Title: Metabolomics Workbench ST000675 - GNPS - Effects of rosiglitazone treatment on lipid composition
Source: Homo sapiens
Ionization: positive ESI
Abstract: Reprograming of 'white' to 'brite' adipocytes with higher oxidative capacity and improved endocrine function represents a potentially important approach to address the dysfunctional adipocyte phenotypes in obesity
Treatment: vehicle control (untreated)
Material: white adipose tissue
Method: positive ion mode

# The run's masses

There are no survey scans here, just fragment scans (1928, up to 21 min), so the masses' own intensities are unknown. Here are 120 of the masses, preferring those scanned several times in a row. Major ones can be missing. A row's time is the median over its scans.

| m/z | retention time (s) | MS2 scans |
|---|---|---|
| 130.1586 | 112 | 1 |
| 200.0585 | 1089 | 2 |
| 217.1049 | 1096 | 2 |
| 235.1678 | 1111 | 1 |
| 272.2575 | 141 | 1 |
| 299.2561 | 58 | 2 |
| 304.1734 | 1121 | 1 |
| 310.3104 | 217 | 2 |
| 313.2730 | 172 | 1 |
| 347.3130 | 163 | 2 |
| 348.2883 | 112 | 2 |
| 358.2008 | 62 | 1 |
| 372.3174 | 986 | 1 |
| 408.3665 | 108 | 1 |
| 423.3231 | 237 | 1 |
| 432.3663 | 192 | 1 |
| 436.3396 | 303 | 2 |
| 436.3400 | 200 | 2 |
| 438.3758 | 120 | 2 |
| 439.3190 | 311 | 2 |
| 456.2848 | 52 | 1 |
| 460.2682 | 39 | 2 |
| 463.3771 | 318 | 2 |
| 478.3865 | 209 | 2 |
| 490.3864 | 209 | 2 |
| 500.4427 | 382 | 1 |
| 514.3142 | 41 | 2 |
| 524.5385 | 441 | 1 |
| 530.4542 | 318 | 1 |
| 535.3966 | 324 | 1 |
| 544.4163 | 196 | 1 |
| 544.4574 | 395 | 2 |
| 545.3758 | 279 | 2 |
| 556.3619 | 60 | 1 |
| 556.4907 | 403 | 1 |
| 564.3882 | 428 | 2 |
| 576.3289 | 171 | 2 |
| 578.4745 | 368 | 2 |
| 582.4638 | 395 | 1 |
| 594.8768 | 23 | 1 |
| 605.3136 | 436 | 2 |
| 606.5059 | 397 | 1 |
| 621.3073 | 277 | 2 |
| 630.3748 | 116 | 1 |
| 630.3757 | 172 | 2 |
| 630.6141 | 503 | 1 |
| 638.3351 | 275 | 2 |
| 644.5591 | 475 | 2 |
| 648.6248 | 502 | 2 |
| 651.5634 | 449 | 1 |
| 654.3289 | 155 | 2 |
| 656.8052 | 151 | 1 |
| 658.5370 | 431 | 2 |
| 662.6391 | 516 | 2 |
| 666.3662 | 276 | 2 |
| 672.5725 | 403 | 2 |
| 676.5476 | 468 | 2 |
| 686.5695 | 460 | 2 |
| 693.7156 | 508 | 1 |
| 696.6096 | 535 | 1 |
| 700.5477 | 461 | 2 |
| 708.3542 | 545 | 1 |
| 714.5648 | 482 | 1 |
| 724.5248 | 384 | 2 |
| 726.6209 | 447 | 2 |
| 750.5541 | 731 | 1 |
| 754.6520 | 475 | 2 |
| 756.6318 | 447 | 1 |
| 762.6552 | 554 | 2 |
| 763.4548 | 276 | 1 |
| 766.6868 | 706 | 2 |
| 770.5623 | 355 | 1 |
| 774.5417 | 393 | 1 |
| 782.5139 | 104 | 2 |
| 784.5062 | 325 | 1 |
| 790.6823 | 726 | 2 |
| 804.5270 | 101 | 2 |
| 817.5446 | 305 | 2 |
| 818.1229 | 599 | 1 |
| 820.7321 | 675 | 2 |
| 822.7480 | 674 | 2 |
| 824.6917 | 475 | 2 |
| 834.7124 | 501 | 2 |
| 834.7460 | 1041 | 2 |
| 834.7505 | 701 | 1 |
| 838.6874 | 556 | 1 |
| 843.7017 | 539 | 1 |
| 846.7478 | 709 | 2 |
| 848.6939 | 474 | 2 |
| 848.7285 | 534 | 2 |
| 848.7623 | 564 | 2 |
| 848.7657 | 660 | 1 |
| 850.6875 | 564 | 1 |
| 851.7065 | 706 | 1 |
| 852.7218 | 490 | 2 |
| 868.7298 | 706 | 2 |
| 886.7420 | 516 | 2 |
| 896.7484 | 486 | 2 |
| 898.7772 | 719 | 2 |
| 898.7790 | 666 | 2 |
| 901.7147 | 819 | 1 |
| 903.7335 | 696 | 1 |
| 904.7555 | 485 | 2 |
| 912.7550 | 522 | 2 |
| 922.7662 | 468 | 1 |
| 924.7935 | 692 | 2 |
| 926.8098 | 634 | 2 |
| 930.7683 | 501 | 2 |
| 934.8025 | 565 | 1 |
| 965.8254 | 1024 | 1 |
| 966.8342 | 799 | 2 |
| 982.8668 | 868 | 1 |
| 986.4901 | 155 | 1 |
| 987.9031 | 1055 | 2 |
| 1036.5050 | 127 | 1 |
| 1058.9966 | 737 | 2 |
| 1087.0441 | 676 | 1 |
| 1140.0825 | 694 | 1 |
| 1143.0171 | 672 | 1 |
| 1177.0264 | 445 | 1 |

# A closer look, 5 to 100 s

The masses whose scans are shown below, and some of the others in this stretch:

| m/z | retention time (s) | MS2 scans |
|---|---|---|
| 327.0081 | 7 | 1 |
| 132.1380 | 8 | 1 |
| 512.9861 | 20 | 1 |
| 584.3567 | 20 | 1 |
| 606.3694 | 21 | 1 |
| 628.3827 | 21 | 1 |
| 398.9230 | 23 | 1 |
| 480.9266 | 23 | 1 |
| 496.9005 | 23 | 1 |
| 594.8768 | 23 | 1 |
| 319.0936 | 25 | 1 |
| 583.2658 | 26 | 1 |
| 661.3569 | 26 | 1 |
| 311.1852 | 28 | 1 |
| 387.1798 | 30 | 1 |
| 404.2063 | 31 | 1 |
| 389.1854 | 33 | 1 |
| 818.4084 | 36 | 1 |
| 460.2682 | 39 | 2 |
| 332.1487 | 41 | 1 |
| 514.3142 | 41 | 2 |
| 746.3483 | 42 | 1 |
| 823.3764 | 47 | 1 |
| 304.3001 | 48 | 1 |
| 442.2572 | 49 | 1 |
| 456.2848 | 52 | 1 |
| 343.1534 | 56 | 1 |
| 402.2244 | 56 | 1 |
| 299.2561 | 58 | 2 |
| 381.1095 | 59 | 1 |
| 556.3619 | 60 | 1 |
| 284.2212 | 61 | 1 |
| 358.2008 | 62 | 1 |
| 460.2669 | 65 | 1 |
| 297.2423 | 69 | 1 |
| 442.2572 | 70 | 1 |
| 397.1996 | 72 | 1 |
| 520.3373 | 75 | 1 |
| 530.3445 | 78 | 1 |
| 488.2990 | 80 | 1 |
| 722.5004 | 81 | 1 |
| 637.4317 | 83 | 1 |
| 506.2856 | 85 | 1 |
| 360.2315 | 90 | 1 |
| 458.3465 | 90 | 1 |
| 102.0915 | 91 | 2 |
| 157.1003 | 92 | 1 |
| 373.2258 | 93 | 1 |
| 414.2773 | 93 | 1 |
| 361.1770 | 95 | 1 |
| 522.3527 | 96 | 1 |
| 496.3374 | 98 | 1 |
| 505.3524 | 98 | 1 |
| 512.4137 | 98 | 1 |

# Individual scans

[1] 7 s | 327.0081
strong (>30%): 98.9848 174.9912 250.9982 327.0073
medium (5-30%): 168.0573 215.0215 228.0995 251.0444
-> C9H19Cl3O4P+; most likely C9H18Cl3O4P as [M+H]+. No structure assigned.

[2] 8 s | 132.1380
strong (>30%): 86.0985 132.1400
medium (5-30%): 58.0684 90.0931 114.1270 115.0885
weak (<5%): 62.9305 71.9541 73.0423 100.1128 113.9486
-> Small ions: 114.1270 C7H16N+, 100.1128 C6H14N+. No formula scored well. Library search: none.

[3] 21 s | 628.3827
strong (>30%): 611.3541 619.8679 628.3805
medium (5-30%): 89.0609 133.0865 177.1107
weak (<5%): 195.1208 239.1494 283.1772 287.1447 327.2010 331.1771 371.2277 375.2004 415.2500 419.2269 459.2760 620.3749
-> Small ions: 133.0865 C6H13O3+, 89.0609 C4H9O2+. Often a marker: 133.0865 (polyethylene glycol unit); isomers are possible. No formula scored well. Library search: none.

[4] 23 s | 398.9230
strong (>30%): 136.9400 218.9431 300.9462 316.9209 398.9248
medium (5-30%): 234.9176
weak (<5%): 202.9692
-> Likely inorganic or metal-containing ion. Estimated probability 0.80.

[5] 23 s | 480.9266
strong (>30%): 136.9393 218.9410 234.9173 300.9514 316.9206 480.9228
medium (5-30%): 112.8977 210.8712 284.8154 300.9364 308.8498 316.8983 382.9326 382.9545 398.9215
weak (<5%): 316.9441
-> Likely inorganic or metal-containing ion. Estimated probability 0.80.

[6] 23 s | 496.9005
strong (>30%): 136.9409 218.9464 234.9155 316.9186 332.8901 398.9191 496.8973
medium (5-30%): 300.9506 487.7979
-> Likely inorganic or metal-containing ion. Estimated probability 0.80.

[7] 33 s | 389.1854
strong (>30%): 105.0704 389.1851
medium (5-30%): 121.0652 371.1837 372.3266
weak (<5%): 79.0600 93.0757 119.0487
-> Small ions: 105.0704 C8H9+. Candidate ion formulas, none certain: C22H30O4P+, score 0.16. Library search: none.

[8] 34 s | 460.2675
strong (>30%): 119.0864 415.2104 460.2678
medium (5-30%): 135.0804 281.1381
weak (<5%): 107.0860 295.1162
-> Ion formula probably C26H38NO6+. Estimated probability 0.59.
Assigned peaks:
460.2678: C26H38NO6+ precursor
415.2104: C24H31O6+ loss of C2H7N
295.1162: C15H19O6+
281.1381: C15H21O5+
135.0804: C9H11O+
119.0864: C9H11+

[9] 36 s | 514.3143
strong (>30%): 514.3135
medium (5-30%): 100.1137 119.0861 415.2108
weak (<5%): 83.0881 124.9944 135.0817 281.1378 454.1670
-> Small ions: 135.0817 C9H11O+, 119.0861 C9H11+. No formula scored well. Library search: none.

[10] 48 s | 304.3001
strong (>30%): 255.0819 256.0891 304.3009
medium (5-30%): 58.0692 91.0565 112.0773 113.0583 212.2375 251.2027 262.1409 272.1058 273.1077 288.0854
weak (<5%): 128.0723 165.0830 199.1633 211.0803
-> Ion formula probably C21H38N+. The call may need more than this one scan.

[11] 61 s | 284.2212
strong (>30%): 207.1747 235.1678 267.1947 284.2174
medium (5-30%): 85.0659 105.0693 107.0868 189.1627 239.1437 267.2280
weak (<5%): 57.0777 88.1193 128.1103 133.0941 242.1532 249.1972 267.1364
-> No formula scored well. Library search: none.

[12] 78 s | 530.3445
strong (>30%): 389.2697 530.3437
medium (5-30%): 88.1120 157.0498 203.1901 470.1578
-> Small ions: 88.1120 C5H14N+. Candidate ion formulas, none certain: C31H48NO6+, score 0.33. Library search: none.

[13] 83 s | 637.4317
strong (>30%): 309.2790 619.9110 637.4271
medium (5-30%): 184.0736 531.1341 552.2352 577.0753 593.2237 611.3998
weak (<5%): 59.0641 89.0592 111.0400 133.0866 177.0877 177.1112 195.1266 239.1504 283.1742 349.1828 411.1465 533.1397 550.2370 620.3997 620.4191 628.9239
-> Small ions: 133.0866 C6H13O3+, 89.0592 C4H9O2+. No formula scored well. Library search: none.

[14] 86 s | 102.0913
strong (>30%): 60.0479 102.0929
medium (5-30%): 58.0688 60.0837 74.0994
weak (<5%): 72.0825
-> Ion formula probably C5H12NO+.

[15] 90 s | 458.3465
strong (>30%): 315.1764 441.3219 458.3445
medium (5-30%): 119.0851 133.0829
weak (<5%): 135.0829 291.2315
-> Ion formula probably C25H48NO6+. The call may need more than this one scan. Estimated probability 0.55.
Assigned peaks:
458.3445: C25H48NO6+ precursor
441.3219: C25H45O6+ loss of NH3
119.0851: C9H11+
Possible structures for C25H44O6 [M+NH4]+ (probability):
CCCCCCC(C)(C)c1ccc(OCCOCCOCCOCCOCCO)cc1 0.10
CCCCCCCCCc1ccc(OCCOCCOCCOCCOCCO)cc1 0.08
none of these 0.82

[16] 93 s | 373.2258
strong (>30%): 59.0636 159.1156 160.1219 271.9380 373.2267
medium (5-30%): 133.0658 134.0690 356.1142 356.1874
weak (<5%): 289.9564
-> Ion formula probably C25H29N2O+. This ion alone may not settle the call.

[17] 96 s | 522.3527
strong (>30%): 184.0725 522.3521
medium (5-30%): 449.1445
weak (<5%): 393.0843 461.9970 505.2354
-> Candidate ion formulas, none certain: C26H53NO7P+, score 0.13. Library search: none.

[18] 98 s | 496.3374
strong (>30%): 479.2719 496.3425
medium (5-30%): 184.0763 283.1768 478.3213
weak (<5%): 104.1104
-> The ion is C24H51NO7P+.

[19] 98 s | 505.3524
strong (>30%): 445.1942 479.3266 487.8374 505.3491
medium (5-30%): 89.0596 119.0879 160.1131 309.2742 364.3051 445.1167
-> Small ions: 160.1131 C11H14N+, 89.0596 C4H9O2+. No formula scored well. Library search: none.

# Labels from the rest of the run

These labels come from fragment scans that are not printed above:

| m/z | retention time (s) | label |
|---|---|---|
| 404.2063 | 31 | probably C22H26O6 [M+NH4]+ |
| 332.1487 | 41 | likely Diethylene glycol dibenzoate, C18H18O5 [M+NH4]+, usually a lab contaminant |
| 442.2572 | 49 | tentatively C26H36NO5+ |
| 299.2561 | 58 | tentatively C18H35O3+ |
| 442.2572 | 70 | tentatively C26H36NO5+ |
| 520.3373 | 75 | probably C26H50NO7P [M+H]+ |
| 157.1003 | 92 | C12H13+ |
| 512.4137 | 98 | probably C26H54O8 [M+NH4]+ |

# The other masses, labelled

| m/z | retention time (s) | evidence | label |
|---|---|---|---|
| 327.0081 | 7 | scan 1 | probably C9H18Cl3O4P [M+H]+ |
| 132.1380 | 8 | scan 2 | no label |
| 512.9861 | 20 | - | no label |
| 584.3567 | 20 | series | likely a PEG-type polymer or detergent, in a series with steps of C2H4O |
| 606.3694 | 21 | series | likely a PEG-type polymer or detergent, in a series with steps of C2H4O |
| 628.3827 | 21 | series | likely a PEG-type polymer or detergent, in a series with steps of C2H4O |
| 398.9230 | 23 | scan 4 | probably an inorganic or metal-containing ion |
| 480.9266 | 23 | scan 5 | probably an inorganic or metal-containing ion |
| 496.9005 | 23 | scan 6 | probably an inorganic or metal-containing ion |
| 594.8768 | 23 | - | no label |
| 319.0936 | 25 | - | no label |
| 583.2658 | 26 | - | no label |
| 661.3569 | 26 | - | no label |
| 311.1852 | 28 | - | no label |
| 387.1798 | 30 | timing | probably [M+H]+ of the molecule that gives 404.2063 (C22H26O6) |
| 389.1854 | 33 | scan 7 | no label |
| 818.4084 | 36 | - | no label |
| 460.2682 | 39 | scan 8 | tentatively C26H38NO6+ |
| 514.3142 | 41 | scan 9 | no label |
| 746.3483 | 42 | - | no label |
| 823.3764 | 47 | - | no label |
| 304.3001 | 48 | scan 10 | tentatively C21H38N+ |
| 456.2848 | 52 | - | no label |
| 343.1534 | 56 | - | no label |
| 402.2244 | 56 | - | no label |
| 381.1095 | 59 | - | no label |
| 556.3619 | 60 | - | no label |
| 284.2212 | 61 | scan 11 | no label |
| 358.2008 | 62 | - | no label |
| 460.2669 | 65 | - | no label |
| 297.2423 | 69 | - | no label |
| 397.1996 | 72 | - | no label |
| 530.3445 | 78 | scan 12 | no label |
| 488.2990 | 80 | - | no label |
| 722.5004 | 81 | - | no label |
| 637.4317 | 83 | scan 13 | no label |
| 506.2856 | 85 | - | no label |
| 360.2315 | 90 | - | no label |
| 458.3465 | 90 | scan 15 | tentatively C25H48NO6+, in a PEG-type series, so probably a contaminant |
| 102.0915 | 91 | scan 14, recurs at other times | tentatively C5H12NO+ (perhaps background, or a peak's tail) |
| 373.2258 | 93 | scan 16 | tentatively C25H29N2O+ |
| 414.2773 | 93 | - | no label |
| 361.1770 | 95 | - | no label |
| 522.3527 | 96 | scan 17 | no label |
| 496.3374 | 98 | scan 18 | probably C24H51NO7P+ |
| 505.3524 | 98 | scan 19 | no label |

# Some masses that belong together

- At 31 s, 2 masses probably come from one molecule, C22H26O6: 404.2063 [M+NH4]+ and 387.1798 [M+H]+.